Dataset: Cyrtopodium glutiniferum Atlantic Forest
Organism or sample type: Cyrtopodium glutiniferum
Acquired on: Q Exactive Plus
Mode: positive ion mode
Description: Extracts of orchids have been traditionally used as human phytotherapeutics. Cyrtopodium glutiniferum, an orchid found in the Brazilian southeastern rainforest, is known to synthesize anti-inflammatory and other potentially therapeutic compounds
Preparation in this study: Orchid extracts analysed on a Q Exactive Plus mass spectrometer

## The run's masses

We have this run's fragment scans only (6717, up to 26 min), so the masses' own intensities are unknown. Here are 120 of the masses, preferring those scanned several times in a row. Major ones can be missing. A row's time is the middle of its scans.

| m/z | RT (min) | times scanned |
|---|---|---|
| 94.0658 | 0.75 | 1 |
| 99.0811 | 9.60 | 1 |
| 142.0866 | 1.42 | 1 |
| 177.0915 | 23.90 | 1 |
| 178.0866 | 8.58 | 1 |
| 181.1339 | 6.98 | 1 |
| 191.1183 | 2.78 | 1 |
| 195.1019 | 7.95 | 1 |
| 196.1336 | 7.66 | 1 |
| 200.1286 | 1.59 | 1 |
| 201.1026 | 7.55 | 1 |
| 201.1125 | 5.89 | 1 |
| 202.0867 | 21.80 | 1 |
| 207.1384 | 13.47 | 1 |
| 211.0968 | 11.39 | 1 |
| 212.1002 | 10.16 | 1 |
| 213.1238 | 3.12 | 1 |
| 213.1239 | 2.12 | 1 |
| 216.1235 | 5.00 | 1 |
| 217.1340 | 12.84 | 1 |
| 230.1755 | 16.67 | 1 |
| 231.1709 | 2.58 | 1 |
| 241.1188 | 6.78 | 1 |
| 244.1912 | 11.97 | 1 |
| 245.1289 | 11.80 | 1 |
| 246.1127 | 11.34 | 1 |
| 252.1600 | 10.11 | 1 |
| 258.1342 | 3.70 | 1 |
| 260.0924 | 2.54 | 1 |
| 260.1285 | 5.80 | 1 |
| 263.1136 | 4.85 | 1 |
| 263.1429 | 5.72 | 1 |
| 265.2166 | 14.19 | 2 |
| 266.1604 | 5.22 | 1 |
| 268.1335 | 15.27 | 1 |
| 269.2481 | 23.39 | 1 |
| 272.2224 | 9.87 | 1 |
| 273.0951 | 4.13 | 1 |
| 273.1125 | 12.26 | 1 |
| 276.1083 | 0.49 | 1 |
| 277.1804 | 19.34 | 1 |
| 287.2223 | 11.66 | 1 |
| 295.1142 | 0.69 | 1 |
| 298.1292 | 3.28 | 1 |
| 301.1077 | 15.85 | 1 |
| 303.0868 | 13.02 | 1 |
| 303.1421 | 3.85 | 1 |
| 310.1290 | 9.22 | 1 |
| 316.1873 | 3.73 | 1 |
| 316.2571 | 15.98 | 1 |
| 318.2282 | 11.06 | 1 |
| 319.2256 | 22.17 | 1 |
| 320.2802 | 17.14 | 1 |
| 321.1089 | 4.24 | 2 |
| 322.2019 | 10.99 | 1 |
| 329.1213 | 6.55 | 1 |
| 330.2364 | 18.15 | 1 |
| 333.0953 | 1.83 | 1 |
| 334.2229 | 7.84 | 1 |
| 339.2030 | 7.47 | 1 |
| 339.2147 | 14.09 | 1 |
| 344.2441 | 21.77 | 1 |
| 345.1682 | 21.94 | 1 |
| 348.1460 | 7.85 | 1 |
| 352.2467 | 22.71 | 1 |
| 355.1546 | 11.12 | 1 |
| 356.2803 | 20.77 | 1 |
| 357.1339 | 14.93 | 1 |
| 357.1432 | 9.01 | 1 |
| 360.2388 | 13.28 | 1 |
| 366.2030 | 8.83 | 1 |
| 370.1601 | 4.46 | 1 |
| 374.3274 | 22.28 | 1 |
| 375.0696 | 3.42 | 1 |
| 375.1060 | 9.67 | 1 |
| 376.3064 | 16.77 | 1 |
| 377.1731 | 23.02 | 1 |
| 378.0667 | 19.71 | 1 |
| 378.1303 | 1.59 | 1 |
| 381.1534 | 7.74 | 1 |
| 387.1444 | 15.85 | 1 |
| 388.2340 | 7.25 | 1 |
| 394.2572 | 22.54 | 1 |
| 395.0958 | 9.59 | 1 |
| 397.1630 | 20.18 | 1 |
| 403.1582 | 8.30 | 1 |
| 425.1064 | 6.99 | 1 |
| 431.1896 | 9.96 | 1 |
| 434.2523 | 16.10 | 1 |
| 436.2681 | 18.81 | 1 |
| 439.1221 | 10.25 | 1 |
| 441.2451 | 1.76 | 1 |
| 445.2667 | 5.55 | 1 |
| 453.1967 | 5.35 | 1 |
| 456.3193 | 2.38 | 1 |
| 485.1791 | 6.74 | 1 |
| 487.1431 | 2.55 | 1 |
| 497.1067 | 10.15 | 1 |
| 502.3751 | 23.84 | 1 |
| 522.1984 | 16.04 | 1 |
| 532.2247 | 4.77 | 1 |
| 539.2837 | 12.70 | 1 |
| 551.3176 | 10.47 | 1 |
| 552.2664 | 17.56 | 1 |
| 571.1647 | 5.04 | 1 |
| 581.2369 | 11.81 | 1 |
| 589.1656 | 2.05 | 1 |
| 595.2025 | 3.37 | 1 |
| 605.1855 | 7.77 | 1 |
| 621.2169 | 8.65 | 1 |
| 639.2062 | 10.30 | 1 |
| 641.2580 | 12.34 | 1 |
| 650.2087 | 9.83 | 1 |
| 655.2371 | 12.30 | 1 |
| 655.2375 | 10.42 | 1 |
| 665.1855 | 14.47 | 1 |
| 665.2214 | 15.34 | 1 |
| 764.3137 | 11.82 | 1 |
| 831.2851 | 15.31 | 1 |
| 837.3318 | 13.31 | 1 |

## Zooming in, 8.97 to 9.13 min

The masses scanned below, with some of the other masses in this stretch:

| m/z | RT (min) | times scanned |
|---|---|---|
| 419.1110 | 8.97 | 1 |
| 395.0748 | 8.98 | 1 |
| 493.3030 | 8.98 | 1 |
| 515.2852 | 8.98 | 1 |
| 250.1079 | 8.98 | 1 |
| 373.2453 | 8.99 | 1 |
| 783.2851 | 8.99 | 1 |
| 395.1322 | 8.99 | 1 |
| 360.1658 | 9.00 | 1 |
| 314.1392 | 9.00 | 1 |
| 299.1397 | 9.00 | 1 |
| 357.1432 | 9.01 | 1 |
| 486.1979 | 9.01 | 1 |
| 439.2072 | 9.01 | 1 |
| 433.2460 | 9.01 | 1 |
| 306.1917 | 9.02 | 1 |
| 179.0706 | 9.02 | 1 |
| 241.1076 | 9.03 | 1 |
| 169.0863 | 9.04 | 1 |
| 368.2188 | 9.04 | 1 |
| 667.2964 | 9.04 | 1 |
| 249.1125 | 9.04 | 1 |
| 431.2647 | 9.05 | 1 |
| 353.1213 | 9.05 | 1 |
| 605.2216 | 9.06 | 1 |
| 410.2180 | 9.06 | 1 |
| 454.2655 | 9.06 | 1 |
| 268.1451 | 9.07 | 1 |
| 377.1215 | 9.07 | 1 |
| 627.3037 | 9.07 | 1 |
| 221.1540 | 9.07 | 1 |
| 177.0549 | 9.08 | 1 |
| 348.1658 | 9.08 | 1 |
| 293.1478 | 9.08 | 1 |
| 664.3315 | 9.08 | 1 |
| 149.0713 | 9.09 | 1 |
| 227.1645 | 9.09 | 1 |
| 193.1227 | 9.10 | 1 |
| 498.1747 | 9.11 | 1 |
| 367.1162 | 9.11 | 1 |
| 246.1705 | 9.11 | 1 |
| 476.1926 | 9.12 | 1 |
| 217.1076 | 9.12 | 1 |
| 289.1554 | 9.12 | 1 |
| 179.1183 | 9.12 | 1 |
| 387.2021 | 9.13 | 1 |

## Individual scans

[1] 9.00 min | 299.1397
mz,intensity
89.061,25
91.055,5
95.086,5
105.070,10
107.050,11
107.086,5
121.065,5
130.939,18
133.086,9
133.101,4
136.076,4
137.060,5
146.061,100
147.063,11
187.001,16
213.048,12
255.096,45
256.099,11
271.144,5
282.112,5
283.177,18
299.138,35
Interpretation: Best ion formula, uncertain: C17H19N2O3+.
Peaks: 91.055: C7H7+; 95.086: C7H11+; 105.070: C8H9+ loss of C9H10N2O3; 107.050: C7H7O+ loss of C10H12N2O2; 107.086: C8H11+ loss of C9H8N2O3; 121.065: C8H9O+ loss of C9H10N2O2; 133.101: C10H13+ loss of C7H6N2O3; 136.076: C8H10NO+ loss of C9H9NO2; 137.060: C8H9O2+ loss of C9H10N2O; 146.061: C9H8NO+ loss of C8H11NO2; 299.138: C17H19N2O3+ (precursor)

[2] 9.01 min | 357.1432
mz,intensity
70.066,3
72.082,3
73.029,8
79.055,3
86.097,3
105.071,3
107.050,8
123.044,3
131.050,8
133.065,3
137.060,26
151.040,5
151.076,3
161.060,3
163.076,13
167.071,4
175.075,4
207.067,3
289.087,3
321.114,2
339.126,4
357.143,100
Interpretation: Best ion formula, uncertain: C17H22N2NaO5+. This ion alone may not settle the call.
Peaks: 70.066: C4H8N+; 72.082: C4H10N+; 73.029: C3H5O2+; 79.055: C6H7+; 86.097: C5H12N+; 105.071: C8H9+; 107.050: C7H7O+; 123.044: C7H7O2+; 131.050: C9H7O+; 133.065: C9H9O+; 137.060: C8H9O2+; 151.040: C8H7O3+; 151.076: C9H11O2+; 161.060: C10H9O2+ loss of C7H13N2NaO3; 163.076: C10H11O2+ loss of C7H11N2NaO3; 167.071: C9H11O3+ loss of C8H11N2NaO2; 207.067: C11H11O4+ loss of C6H11N2NaO; 357.143: C17H22N2NaO5+ (precursor)

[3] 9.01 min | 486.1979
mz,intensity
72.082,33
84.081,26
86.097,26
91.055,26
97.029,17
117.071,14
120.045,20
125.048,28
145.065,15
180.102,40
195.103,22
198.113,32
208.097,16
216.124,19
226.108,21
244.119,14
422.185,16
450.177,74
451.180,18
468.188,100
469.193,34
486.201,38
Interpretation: Likely formula C22H31NO11 ([M+H]+, ion C22H32NO11+).
Peaks: 72.082: C4H10N+; 84.081: C5H10N+; 86.097: C5H12N+; 91.055: C7H7+; 97.029: C5H5O2+; 117.071: C9H9+; 120.045: C7H6NO+; 125.048: C6H7NO2+•; 145.065: C10H9O+; 180.102: C10H14NO2+; 195.103: C11H15O3+; 198.113: C10H16NO3+; 208.097: C11H14NO3+; 216.124: C10H18NO4+; 226.108: C11H16NO4+; 244.119: C11H18NO5+; 468.188: C22H30NO10+ loss of H2O; 486.201: C22H32NO11+ (precursor)

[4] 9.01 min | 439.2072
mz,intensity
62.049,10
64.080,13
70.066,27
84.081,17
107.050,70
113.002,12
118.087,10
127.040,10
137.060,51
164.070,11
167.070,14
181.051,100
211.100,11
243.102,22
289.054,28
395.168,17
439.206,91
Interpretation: By mass alone: 137.060 C8H9O2+, 118.087 C5H12NO2+, 107.050 C7H7O+, 84.081 C5H10N+, 70.066 C4H8N+. Formula: undetermined. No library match.

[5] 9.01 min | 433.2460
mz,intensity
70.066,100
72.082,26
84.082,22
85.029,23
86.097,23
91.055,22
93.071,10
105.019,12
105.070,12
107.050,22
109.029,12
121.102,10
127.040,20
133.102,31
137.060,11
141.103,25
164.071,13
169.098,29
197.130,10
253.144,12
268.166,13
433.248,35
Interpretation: By mass alone: 169.098 C8H13N2O2+, 141.103 C7H13N2O+, 133.102 C10H13+, 127.040 C6H7O3+, 121.102 C9H13+, 109.029 C6H5O2+, 107.050 C7H7O+, 105.070 C8H9+, 105.019 C3H5O4+, 93.071 C7H9+, 91.055 C7H7+, 86.097 C5H12N+, 84.082 C5H10N+. Formula: undetermined. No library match.

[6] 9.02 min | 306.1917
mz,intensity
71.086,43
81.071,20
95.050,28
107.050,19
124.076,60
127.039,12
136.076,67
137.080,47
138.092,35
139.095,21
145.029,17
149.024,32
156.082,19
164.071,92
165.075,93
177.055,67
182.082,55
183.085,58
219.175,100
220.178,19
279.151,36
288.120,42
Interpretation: Best ion formula, uncertain: C14H28NO6+. This spectrum alone may not be enough to confirm it.

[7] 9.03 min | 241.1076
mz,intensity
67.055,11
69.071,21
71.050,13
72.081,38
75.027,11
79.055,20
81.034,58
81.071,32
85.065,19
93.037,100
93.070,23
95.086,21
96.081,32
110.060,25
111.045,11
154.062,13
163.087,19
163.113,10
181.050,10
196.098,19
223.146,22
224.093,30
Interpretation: Best ion formula, uncertain: C12H17O5+. This spectrum alone may not be enough to confirm it.

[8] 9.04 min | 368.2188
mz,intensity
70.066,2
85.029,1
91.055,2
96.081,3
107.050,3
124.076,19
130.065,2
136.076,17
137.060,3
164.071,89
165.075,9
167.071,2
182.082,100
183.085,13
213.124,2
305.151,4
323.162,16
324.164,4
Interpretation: Losses from the precursor: C2H7N to 323.162. Tentative formulas, best first: C18H30N3O5+ 0.88. If right, neutral C18H29N3O5, [M+H]+. Assuming C18H30N3O5+: fragment formulas: 323.162 C16H23N2O5+, 182.082 C9H12NO3+, 164.071 C9H10NO2+, 136.076 C8H10NO+, 124.076 C7H10NO+. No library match.

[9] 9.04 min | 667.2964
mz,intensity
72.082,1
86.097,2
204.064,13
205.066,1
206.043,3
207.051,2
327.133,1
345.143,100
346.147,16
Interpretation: Best ion formula, uncertain: C32H44N4NaO10+.
Peaks: 204.064: C9H11NNaO3+

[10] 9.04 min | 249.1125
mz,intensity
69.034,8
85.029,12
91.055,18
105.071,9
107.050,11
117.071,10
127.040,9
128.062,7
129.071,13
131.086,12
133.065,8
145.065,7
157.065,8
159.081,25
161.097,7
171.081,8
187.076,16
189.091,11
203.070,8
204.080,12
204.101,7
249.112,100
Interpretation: Losses from the precursor: C2H6O to 203.070, C2H4O2 to 189.091, C5H8O4 to 117.071. By mass alone: 157.065 C11H9O+, 131.086 C10H11+, 129.071 C10H9+, 127.040 C6H7O3+, 117.071 C9H9+, 107.050 C7H7O+, 105.071 C8H9+, 91.055 C7H7+, 85.029 C4H5O2+. Formula: undetermined. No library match.

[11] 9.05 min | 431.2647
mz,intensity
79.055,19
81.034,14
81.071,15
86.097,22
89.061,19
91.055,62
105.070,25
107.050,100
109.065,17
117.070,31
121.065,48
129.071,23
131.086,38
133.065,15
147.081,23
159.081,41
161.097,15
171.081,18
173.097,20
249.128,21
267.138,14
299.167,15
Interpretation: By mass alone: 161.097 C11H13O+, 159.081 C11H11O+, 147.081 C10H11O+, 131.086 C10H11+, 129.071 C10H9+, 121.065 C8H9O+, 117.070 C9H9+, 109.065 C7H9O+, 107.050 C7H7O+, 105.070 C8H9+, 91.055 C7H7+, 89.061 C4H9O2+, 86.097 C5H12N+, 81.071 C6H9+, 81.034 C5H5O+, 79.055 C6H7+. Formula: undetermined. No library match.

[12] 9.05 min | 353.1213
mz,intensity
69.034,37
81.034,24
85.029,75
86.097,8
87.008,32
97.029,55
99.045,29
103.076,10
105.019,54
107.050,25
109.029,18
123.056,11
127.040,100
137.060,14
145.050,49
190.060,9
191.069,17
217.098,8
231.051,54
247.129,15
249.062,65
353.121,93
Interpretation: Likely formula C15H22O8 ([M+Na]+, ion C15H22NaO8+).
Peaks: 69.034: C4H5O+; 81.034: C5H5O+; 85.029: C4H5O2+; 87.008: C3H3O3+; 97.029: C5H5O2+; 99.045: C5H7O2+; 103.076: C5H11O2+; 105.019: C3H5O4+; 107.050: C7H7O+; 109.029: C6H5O2+; 127.040: C6H7O3+; 137.060: C8H9O2+; 145.050: C6H9O4+; 191.069: C9H12NaO3+ loss of C6H10O5; 231.051: C9H11O7+ loss of C6H11NaO; 249.062: C9H13O8+ loss of C6H9Na; 353.121: C15H22NaO8+ (precursor)

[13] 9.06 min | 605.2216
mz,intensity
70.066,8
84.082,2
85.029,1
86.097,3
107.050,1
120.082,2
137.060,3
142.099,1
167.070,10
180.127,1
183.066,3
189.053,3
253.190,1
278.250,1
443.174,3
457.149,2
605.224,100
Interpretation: By mass alone: 120.082 C8H10N+, 86.097 C5H12N+. Formula: undetermined. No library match.

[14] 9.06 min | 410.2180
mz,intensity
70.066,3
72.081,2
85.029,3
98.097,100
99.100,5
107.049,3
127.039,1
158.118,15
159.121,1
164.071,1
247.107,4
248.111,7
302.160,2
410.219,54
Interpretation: By mass alone: 158.118 C8H16NO2+, 98.097 C6H12N+. Tentative formulas, best first: C21H32NO7+ 0.87. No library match.

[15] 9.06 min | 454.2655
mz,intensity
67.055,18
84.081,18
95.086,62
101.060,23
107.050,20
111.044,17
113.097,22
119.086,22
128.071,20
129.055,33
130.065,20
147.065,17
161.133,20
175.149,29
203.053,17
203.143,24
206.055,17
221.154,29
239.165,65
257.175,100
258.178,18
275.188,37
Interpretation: Likely formula C20H36O10 ([M+NH4]+, ion C20H40NO10+).
Peaks: 67.055: C5H7+; 95.086: C7H11+; 101.060: C5H9O2+; 107.050: C7H7O+; 111.044: C6H7O2+; 113.097: C7H13O+; 119.086: C9H11+; 129.055: C6H9O3+; 147.065: C6H11O4+; 161.133: C12H17+; 175.149: C13H19+; 203.143: C14H19O+; 221.154: C14H21O2+; 239.165: C14H23O3+; 275.188: C14H27O5+ loss of C6H13NO5

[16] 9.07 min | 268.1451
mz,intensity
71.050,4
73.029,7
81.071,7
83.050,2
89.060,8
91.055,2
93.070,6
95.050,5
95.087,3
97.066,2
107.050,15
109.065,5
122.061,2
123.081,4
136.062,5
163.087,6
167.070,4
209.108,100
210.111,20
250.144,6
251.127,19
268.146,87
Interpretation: Tentative formulas, best first: C16H18N3O+ 0.70. If right, neutral C16H17N3O, [M+H]+. Assuming C16H18N3O+: peaks explained: 209.108 C14H13N2+, 163.087 C9H11N2O+, 123.081 C8H11O+, 109.065 C7H9O+, 107.050 C7H7O+, 95.050 C6H7O+, 93.070 C7H9+, 81.071 C6H9+, 71.050 C4H7O+. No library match.

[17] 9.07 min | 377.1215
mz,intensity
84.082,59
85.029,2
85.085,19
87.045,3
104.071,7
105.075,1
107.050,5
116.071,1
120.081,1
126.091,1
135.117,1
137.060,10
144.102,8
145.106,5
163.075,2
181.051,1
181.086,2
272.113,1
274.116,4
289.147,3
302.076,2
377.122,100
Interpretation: By mass alone: 137.060 C8H9O2+, 107.050 C7H7O+, 104.071 C4H10NO2+, 84.082 C5H10N+. Formula: undetermined. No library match.

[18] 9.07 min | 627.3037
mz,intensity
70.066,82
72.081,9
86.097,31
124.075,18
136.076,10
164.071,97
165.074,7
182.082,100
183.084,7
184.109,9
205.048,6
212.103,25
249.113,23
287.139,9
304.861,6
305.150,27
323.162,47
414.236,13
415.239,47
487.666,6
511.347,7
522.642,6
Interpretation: By mass alone: 86.097 C5H12N+, 72.081 C4H10N+, 70.066 C4H8N+. Formula: undetermined. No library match.

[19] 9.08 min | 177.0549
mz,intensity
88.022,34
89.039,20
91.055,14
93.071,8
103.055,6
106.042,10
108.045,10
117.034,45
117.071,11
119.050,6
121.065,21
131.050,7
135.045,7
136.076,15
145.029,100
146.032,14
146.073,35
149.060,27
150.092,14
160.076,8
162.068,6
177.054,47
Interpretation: The ion is C10H9O3+.
Peaks: 89.039: C7H5+ loss of C3H4O3; 91.055: C7H7+ loss of C3H2O3; 93.071: C7H9+ loss of C3O3; 103.055: C8H7+ loss of C2H2O3; 117.034: C8H5O+ loss of C2H4O2; 119.050: C8H7O+ loss of C2H2O2; 121.065: C8H9O+ loss of C2O2; 131.050: C9H7O+ loss of CH2O2; 135.045: C8H7O2+ loss of C2H2O; 145.029: C9H5O2+ loss of CH4O; 149.060: C9H9O2+ loss of CO; 177.054: C10H9O3+ (precursor)

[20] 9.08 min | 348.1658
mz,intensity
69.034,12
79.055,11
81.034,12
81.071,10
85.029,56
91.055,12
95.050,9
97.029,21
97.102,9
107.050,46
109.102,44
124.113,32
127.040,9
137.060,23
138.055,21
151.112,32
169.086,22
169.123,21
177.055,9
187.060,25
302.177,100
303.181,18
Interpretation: Comes out with scan 12, and the two masses fit one molecule, C15H22O8, as [M+Na]+ there and [M+NH4]+ here. So this ion is probably C15H26NO8+.
Peaks: 69.034: C4H5O+; 79.055: C6H7+; 81.034: C5H5O+; 81.071: C6H9+; 85.029: C4H5O2+; 91.055: C7H7+; 95.050: C6H7O+; 97.029: C5H5O2+; 97.102: C7H13+; 107.050: C7H7O+; 109.102: C8H13+; 127.040: C6H7O3+; 137.060: C8H9O2+; 151.112: C10H15O+ loss of C5H11NO7; 169.086: C9H13O3+ loss of C6H13NO5; 169.123: C10H17O2+ loss of C5H9NO6; 177.055: C10H9O3+; 187.060: C8H11O5+ loss of C7H15NO3

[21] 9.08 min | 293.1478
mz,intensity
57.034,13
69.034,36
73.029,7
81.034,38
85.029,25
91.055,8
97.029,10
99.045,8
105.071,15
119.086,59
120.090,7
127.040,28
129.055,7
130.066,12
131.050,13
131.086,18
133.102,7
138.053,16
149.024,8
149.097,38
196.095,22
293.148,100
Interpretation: By mass alone: 149.097 C10H13O+, 133.102 C10H13+, 129.055 C6H9O3+, 127.040 C6H7O3+, 119.086 C9H11+, 105.071 C8H9+, 99.045 C5H7O2+, 97.029 C5H5O2+, 91.055 C7H7+, 85.029 C4H5O2+, 81.034 C5H5O+, 73.029 C3H5O2+. Formula: undetermined. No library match.

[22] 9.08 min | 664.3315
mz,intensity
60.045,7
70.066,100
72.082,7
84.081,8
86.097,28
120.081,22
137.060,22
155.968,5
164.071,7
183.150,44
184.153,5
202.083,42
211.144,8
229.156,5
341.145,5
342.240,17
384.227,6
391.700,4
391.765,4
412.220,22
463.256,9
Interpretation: By mass alone: 120.081 C8H10N+, 86.097 C5H12N+, 84.081 C5H10N+, 72.082 C4H10N+, 70.066 C4H8N+, 60.045 C2H6NO+. Formula: undetermined. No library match.

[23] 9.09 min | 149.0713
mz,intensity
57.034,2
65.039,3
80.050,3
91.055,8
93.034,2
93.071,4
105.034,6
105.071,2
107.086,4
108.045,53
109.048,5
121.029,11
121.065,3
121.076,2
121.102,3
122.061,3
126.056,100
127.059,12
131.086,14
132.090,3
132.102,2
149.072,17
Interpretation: Best ion formula, uncertain: C8H9N2O+. Some main peaks are unassigned, so the spectrum may be mixed.

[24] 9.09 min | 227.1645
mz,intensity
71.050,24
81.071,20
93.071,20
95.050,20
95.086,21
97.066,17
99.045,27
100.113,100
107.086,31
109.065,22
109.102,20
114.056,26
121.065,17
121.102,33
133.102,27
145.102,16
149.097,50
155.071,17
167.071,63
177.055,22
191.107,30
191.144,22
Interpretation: Likely formula C13H22O3 ([M+H]+, ion C13H23O3+).
Peaks: 71.050: C4H7O+ loss of C9H16O2; 81.071: C6H9+ loss of C7H14O3; 93.071: C7H9+ loss of C6H14O3; 95.050: C6H7O+ loss of C7H16O2; 95.086: C7H11+ loss of C6H12O3; 97.066: C6H9O+ loss of C7H14O2; 99.045: C5H7O2+ loss of C8H16O; 107.086: C8H11+ loss of C5H12O3; 109.065: C7H9O+ loss of C6H14O2; 109.102: C8H13+ loss of C5H10O3; 121.065: C8H9O+; 121.102: C9H13+ loss of C4H10O3; 133.102: C10H13+; 145.102: C11H13+; 149.097: C10H13O+; 155.071: C8H11O3+ loss of C5H12; 191.144: C13H19O+ loss of 2 H2O

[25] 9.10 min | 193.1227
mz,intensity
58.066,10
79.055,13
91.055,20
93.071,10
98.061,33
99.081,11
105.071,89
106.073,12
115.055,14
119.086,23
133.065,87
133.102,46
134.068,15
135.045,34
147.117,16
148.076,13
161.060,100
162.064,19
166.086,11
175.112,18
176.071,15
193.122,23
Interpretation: The ion is C12H17O2+.
Peaks: 79.055: C6H7+ loss of C6H10O2; 91.055: C7H7+ loss of C5H10O2; 93.071: C7H9+ loss of C5H8O2; 99.081: C6H11O+ loss of C6H6O; 105.071: C8H9+ loss of C4H8O2; 115.055: C9H7+; 119.086: C9H11+ loss of C3H6O2; 133.065: C9H9O+ loss of C3H8O; 133.102: C10H13+ loss of C2H4O2; 135.045: C8H7O2+ loss of C4H10; 147.117: C11H15+ loss of CH2O2; 175.112: C12H15O+ loss of H2O; 193.122: C12H17O2+ (precursor)

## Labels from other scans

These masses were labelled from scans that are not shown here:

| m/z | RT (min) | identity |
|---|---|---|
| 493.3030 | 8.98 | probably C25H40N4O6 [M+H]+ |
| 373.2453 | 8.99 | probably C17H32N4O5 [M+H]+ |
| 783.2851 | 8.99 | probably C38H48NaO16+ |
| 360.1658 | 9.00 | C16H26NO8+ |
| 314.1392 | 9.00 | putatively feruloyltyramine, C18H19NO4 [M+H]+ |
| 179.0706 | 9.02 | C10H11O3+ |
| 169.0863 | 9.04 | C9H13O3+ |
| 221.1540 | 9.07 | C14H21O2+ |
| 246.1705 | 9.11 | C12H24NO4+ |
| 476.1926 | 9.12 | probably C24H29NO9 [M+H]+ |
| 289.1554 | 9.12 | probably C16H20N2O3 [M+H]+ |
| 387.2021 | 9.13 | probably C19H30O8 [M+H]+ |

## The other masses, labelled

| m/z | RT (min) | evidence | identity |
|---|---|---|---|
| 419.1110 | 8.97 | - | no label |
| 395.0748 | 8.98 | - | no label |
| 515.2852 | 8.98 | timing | probably [M+Na]+ of the molecule that gives 493.3030 (C25H40N4O6) |
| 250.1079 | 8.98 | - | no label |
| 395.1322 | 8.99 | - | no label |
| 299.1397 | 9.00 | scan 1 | tentatively C17H19N2O3+ |
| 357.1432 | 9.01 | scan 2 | tentatively C17H22N2NaO5+ |
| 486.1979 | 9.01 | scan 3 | probably C22H31NO11 [M+H]+ |
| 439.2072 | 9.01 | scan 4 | no label |
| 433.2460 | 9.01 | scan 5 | no label |
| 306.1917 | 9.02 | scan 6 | tentatively C14H28NO6+ |
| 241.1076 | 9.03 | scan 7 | tentatively C12H17O5+ |
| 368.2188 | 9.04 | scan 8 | no label |
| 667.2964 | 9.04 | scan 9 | tentatively C32H44N4NaO10+ |
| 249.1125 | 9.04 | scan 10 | no label |
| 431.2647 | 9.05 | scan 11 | no label |
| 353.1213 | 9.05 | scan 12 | probably C15H22O8 [M+Na]+ |
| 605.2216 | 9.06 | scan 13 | no label |
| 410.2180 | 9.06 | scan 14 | no label |
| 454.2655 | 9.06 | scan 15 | probably C20H36O10 [M+NH4]+ |
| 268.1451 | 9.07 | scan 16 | no label |
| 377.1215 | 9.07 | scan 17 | no label |
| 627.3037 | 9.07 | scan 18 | no label |
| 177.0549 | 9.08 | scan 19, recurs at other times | C10H9O3+ (perhaps background, or a peak's tail) |
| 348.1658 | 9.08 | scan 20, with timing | probably [M+NH4]+ of the molecule that gives 353.1213 (C15H22O8) |
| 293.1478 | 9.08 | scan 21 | no label |
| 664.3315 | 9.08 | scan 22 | no label |
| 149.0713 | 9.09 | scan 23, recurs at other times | tentatively C8H9N2O+ (the spectrum may be mixed) (perhaps background, or a peak's tail) |
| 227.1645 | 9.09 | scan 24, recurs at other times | probably C13H22O3 [M+H]+ (perhaps background, or a peak's tail) |
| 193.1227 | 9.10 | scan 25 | C12H17O2+ |
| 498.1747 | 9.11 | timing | probably [M+Na]+ of the molecule that gives 476.1926 (C24H29NO9) |
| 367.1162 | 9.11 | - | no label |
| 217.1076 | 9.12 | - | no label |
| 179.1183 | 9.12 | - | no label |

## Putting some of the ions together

- At 8.98 min, 2 masses probably come from one molecule, C25H40N4O6: 493.3030 [M+H]+ and 515.2852 [M+Na]+.
- At 9.05 min, 2 masses probably come from one molecule, C15H22O8: 353.1213 [M+Na]+ and 348.1658 [M+NH4]+.
- At 9.12 min, 2 masses probably come from one molecule, C24H29NO9: 476.1926 [M+H]+ and 498.1747 [M+Na]+.